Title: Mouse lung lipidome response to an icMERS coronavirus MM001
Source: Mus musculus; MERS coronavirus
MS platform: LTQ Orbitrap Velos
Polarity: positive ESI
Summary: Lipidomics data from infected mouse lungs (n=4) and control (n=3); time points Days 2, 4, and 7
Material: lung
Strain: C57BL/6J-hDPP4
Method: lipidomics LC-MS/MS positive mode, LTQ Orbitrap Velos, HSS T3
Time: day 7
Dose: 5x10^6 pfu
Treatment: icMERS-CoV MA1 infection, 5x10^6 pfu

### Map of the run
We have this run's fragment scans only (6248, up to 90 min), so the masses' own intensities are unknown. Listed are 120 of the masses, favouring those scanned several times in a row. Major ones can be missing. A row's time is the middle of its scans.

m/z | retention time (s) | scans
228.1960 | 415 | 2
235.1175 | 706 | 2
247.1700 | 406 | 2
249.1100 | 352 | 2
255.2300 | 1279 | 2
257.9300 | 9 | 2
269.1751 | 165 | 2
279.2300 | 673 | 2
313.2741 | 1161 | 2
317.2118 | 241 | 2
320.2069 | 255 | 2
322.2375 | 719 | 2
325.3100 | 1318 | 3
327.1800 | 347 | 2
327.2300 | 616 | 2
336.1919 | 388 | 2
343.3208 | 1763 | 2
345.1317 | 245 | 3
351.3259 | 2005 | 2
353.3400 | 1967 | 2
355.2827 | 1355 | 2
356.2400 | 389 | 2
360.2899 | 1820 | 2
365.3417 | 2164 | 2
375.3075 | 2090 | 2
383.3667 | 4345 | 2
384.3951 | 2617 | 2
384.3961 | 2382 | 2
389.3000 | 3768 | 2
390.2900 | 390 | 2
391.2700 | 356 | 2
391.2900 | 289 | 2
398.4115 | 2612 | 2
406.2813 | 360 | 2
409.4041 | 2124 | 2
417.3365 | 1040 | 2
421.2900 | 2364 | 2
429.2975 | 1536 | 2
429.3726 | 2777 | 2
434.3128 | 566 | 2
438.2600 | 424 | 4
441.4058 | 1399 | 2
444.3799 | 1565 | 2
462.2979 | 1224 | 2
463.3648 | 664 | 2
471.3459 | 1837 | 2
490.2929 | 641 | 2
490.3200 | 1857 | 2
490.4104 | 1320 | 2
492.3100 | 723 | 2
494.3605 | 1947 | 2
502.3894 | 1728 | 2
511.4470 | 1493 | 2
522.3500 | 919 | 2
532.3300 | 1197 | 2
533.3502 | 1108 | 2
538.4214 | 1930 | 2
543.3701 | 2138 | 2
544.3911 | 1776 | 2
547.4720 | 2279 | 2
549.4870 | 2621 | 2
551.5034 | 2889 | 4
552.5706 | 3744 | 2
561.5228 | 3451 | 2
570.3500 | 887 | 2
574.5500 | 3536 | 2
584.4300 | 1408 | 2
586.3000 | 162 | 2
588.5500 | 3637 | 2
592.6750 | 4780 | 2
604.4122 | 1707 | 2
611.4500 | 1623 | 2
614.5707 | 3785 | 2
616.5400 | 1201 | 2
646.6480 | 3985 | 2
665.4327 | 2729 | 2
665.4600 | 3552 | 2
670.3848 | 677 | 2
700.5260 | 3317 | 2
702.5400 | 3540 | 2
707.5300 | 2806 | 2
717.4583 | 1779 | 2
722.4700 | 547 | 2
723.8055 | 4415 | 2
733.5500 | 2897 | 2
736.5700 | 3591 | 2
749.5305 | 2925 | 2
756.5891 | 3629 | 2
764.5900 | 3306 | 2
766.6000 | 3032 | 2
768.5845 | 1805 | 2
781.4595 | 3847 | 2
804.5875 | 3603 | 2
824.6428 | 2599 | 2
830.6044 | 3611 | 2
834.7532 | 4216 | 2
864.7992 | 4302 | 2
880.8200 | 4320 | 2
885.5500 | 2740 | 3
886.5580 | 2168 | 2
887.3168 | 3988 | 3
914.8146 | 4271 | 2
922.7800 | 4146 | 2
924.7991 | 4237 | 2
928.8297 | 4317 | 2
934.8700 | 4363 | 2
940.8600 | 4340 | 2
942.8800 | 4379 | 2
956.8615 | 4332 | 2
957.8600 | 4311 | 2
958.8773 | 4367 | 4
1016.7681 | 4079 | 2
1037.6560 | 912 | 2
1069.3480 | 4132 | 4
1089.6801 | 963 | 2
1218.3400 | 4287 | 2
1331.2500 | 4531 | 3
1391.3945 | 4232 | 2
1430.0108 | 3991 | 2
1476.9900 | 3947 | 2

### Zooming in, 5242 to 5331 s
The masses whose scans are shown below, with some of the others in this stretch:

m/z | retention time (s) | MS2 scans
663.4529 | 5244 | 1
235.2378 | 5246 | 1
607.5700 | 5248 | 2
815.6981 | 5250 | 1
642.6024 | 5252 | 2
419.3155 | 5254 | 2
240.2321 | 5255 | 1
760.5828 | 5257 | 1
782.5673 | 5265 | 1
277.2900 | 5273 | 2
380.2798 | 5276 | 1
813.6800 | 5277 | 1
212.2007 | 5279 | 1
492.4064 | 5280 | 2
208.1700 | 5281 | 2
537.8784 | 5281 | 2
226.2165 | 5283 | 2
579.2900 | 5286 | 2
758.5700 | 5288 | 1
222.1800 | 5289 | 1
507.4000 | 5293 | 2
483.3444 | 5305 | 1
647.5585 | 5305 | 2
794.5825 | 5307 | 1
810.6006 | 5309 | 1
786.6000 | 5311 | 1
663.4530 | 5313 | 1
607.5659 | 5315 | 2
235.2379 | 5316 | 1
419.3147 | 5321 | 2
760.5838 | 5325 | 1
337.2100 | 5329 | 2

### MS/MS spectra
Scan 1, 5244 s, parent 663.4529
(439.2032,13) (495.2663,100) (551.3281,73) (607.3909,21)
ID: Likely Tris(2,4-di-tert-butylphenyl)phosphate, CC(C)(C)c1ccc(OP(=O)(Oc2ccc(C(C)(C)C)cc2C(C)(C)C)Oc2ccc(C(C)(C)C)cc2C(C)(C)C)c(C(C)(C)C)c1 (C42H63O4P, [M+H]+).
Peak assignments: 439.2032 C26H32O4P+; 495.2663 C30H40O4P+; 551.3281 C34H48O4P+; 607.3909 C38H56O4P+
Possible structures for C42H63O4P [M+H]+ (probability): Tris(2,4-di-tert-butylphenyl)phosphate, CC(C)(C)c1ccc(OP(=O)(Oc2ccc(C(C)(C)C)cc2C(C)(C)C)Oc2ccc(C(C)(C)C)cc2C(C)(C)C)c(C(C)(C)C)c1: 80%; tris(3,5-ditert-butylphenyl) phosphate, CC(C)(C)c1cc(OP(=O)(Oc2cc(C(C)(C)C)cc(C(C)(C)C)c2)Oc2cc(C(C)(C)C)cc(C(C)(C)C)c2)cc(C(C)(C)C)c1: 4%; something else: 16%

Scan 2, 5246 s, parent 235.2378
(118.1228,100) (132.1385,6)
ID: Composition C12H31N2O2+; not identified further.
Peak assignments: 118.1228 C6H16NO+; 132.1385 C7H18NO+

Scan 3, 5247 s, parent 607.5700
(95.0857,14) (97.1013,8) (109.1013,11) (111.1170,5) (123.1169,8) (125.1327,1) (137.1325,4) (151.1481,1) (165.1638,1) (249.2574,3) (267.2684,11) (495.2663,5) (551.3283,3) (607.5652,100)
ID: Composition C39H75O4+; not identified further.
Peak assignments: 95.0857 C7H11+; 97.1013 C7H13+; 109.1013 C8H13+; 111.1170 C8H15+; 123.1169 C9H15+; 125.1327 C9H17+; 137.1325 C10H17+; 151.1481 C11H19+; 165.1638 C12H21+; 249.2574 C18H33+; 267.2684 C18H35O+; 607.5652 C39H75O4+ (precursor)

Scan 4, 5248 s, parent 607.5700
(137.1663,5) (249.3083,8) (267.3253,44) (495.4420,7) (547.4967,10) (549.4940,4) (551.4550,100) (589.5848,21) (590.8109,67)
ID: Composition C39H75O4+; not identified further. A better scan would help confirm this.

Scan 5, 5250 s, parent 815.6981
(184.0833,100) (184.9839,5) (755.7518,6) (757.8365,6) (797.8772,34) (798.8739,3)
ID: Probably SM 42:1;O2, C47H95N2O6P, as [M+H]+.
Peak assignments: 184.0833 C8H12N2O3+•

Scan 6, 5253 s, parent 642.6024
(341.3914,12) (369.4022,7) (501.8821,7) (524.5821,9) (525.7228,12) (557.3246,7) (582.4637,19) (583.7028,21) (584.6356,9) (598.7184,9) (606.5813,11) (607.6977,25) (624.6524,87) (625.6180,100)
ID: Ion formula probably C39H80NO5+.

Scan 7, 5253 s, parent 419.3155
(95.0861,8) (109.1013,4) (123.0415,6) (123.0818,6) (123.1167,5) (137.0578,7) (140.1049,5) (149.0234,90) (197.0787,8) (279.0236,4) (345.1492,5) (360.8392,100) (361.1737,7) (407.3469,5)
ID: Ion formula probably C26H43O4+. A better scan would help confirm this.

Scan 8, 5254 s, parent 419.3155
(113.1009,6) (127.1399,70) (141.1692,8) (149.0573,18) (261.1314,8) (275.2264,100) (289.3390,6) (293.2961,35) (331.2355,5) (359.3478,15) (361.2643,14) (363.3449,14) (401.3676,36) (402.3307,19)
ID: Ion formula probably C26H43O4+. A better scan would help confirm this. Some main peaks are unassigned, so the spectrum may be mixed.

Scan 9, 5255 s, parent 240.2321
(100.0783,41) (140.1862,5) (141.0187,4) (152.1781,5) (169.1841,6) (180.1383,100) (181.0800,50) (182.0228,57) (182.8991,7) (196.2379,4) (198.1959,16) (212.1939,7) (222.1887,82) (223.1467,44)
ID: Ion formula probably C15H30NO+. Some main peaks are unassigned, so the spectrum may be mixed.

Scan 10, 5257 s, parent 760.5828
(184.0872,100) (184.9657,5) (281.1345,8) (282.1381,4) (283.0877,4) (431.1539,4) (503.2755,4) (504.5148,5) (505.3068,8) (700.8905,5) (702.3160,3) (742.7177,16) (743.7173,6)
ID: Ion formula probably C42H83NO8P+.
Peak assignments: 504.5148 C34H66NO+

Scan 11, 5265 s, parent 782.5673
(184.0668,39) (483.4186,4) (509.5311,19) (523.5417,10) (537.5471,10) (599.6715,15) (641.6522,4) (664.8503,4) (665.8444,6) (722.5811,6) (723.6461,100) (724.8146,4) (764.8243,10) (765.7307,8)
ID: Ion formula probably C44H81NO8P+. Some main peaks are unassigned, so the spectrum may be mixed.

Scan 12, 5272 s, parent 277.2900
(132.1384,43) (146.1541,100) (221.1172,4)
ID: No formula scored well. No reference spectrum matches.

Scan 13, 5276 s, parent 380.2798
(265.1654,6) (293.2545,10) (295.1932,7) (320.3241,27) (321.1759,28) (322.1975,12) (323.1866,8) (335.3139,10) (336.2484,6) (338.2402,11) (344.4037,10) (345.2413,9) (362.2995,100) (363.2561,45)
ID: Ion formula probably C22H38NO4+. Some main peaks are unassigned, so the spectrum may be mixed.

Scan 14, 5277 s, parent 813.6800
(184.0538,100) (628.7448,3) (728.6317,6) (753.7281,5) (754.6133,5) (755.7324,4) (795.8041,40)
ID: Ion formula probably C47H94N2O6P+. A better scan would help confirm this.

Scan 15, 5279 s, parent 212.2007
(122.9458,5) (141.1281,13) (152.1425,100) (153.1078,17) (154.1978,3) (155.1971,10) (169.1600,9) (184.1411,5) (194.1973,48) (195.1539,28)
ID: Likely formula C13H25NO ([M+H]+, ion C13H26NO+).
Peak assignments: 141.1281 C9H17O+; 152.1425 C10H18N+; 169.1600 C11H21O+

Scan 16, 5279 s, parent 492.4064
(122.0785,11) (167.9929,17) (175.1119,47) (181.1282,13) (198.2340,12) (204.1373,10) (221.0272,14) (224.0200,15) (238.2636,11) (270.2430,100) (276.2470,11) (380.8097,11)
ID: Candidate ion formulas, none certain: C30H54NO4+, score 0.18. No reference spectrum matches.

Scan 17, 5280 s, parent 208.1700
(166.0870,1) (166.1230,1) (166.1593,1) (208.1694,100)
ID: Ion formula probably C13H22NO+. May be an in-source fragment.
Peak assignments: 166.1230 C10H16NO+; 166.1593 C11H20N+; 208.1694 C13H22NO+ (precursor)

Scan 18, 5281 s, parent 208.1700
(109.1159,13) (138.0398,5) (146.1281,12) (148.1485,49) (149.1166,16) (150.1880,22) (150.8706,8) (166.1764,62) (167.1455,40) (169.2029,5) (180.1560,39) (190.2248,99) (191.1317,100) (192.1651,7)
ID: Ion formula probably C13H22NO+. May be an in-source fragment. Some main peaks are unassigned, so the spectrum may be mixed.

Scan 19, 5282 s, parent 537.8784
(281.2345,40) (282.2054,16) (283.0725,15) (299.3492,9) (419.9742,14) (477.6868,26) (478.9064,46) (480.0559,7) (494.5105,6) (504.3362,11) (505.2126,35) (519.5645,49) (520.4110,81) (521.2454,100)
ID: Reads as inorganic or metal-containing ion. A better scan would help confirm this.

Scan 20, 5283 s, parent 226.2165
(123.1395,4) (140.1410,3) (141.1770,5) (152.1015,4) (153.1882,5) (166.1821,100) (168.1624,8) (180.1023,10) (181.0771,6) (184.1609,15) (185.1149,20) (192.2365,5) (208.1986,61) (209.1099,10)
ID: Composition C14H28NO+; not identified further. A better scan would help confirm this. Some main peaks are unassigned, so the spectrum may be mixed.

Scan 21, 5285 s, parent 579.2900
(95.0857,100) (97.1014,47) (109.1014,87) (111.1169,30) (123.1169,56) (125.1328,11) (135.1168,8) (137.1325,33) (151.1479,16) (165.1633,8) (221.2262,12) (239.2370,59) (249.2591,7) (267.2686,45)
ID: Small ions: 151.1479 C11H19+, 137.1325 C10H17+, 135.1168 C10H15+, 125.1328 C9H17+, 123.1169 C9H15+, 111.1169 C8H15+, 109.1014 C8H13+, 97.1014 C7H13+, 95.0857 C7H11+. Candidate ion formulas, none certain: C29H43N2O10+, score 0.12. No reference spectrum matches.

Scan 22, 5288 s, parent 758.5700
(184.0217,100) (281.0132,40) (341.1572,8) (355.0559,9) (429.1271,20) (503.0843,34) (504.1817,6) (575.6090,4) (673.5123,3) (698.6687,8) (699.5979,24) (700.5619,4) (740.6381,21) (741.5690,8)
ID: Ion formula probably C42H81NO8P+.

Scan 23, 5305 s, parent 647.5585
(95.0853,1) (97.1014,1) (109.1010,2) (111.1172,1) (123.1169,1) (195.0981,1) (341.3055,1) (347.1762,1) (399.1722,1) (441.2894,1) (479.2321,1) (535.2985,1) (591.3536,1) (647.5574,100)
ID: Ion formula probably C39H76NaO5+.

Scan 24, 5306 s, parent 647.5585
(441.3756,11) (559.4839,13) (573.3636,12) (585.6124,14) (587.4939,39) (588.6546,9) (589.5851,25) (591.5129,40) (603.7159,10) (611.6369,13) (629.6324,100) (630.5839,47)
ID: Composition C39H76NaO5+; not identified further. A better scan would help confirm this.

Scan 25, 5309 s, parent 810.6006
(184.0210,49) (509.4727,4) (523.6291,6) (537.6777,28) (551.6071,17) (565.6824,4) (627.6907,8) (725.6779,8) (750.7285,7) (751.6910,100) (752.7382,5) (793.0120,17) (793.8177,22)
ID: Ion formula probably C46H85NO8P+. Some main peaks are unassigned, so the spectrum may be mixed.

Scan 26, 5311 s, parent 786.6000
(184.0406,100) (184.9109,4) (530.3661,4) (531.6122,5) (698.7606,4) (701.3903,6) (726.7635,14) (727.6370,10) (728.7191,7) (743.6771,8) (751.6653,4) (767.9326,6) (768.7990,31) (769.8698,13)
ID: Ion formula probably C44H85NO8P+. Likely class: Glycerophospholipids.
Peak assignments: 184.0406 C11H6NO2+

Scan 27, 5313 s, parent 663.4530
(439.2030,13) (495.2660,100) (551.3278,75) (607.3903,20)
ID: Likely Tris(2,4-di-tert-butylphenyl)phosphate, CC(C)(C)c1ccc(OP(=O)(Oc2ccc(C(C)(C)C)cc2C(C)(C)C)Oc2ccc(C(C)(C)C)cc2C(C)(C)C)c(C(C)(C)C)c1 (C42H63O4P, [M+H]+).
Peak assignments: 439.2030 C26H32O4P+; 495.2660 C30H40O4P+; 551.3278 C34H48O4P+; 607.3903 C38H56O4P+
Possible structures for C42H63O4P [M+H]+ (probability): Tris(2,4-di-tert-butylphenyl)phosphate, CC(C)(C)c1ccc(OP(=O)(Oc2ccc(C(C)(C)C)cc2C(C)(C)C)Oc2ccc(C(C)(C)C)cc2C(C)(C)C)c(C(C)(C)C)c1: 80%; tris(3,5-ditert-butylphenyl) phosphate, CC(C)(C)c1cc(OP(=O)(Oc2cc(C(C)(C)C)cc(C(C)(C)C)c2)Oc2cc(C(C)(C)C)cc(C(C)(C)C)c2)cc(C(C)(C)C)c1: 4%; something else: 16%

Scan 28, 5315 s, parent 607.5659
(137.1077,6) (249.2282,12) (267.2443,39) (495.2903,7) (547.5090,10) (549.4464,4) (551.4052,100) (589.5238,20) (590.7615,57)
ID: Composition C39H75O4+; not identified further. A better scan would help confirm this.

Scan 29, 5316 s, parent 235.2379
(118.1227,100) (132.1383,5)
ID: Composition C12H31N2O2+; not identified further.
Peak assignments: 118.1227 C6H16NO+; 132.1383 C7H18NO+

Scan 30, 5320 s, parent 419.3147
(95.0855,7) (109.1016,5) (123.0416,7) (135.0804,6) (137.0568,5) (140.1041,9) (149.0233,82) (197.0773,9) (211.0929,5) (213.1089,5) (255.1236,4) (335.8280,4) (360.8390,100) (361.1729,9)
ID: Likely formula C26H42O4 ([M+H]+, ion C26H43O4+).

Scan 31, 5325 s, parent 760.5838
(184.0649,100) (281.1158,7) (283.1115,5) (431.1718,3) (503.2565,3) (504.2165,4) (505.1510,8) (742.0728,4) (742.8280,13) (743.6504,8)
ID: Composition C42H83NO8P+; not identified further.

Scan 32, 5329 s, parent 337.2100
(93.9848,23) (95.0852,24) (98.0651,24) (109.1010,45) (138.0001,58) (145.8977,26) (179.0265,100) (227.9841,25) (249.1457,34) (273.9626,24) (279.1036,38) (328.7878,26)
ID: Small ions: 109.1010 C8H13+, 95.0852 C7H11+. No formula scored well. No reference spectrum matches.

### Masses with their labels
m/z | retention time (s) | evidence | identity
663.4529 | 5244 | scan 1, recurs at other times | likely Tris(2,4-di-tert-butylphenyl)phosphate, C42H63O4P [M+H]+, usually a lab contaminant (perhaps background, or a peak's tail)
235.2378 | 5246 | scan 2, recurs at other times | C12H31N2O2+ (perhaps background, or a peak's tail)
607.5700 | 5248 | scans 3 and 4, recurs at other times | C39H75O4+ (perhaps background, or a peak's tail)
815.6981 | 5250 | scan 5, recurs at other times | likely SM 42:1;O2, C47H95N2O6P [M+H]+ (perhaps background, or a peak's tail)
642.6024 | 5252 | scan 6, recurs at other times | tentatively C39H80NO5+ (perhaps background, or a peak's tail)
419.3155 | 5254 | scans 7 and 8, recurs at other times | tentatively C26H43O4+ (perhaps background, or a peak's tail)
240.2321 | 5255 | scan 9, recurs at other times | tentatively C15H30NO+ (the spectrum may be mixed) (perhaps background, or a peak's tail)
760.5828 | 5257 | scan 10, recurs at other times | tentatively C42H83NO8P+ (perhaps background, or a peak's tail)
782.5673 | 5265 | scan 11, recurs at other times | tentatively C44H81NO8P+ (the spectrum may be mixed) (perhaps background, or a peak's tail)
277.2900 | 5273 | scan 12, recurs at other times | unassigned (perhaps background, or a peak's tail)
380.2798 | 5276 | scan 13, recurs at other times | tentatively C22H38NO4+ (the spectrum may be mixed) (perhaps background, or a peak's tail)
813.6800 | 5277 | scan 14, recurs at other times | tentatively C47H94N2O6P+ (perhaps background, or a peak's tail)
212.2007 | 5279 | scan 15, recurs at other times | probably C13H25NO [M+H]+ (perhaps background, or a peak's tail)
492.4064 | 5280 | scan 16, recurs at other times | unassigned (perhaps background, or a peak's tail)
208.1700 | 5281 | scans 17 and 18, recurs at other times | tentatively C13H22NO+ (perhaps background, or a peak's tail)
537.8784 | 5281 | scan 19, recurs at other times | probably an inorganic or metal-containing ion (perhaps background, or a peak's tail)
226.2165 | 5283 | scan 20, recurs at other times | probably C14H28NO+ (the spectrum may be mixed) (perhaps background, or a peak's tail)
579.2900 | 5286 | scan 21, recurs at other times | unassigned (perhaps background, or a peak's tail)
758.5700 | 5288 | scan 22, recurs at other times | tentatively C42H81NO8P+ (perhaps background, or a peak's tail)
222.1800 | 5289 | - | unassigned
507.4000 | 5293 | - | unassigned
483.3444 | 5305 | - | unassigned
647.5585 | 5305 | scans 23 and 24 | tentatively C39H76NaO5+
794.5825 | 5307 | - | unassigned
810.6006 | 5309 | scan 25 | tentatively C46H85NO8P+ (the spectrum may be mixed)
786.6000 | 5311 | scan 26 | tentatively C44H85NO8P+
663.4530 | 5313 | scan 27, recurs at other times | likely Tris(2,4-di-tert-butylphenyl)phosphate, C42H63O4P [M+H]+, usually a lab contaminant (perhaps background, or a peak's tail)
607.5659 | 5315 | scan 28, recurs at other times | probably C39H75O4+ (perhaps background, or a peak's tail)
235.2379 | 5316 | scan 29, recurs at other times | C12H31N2O2+ (perhaps background, or a peak's tail)
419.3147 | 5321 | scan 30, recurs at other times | probably C26H42O4 [M+H]+ (perhaps background, or a peak's tail)
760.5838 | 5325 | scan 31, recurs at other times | C42H83NO8P+ (perhaps background, or a peak's tail)
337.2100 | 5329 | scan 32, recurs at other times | unassigned (perhaps background, or a peak's tail)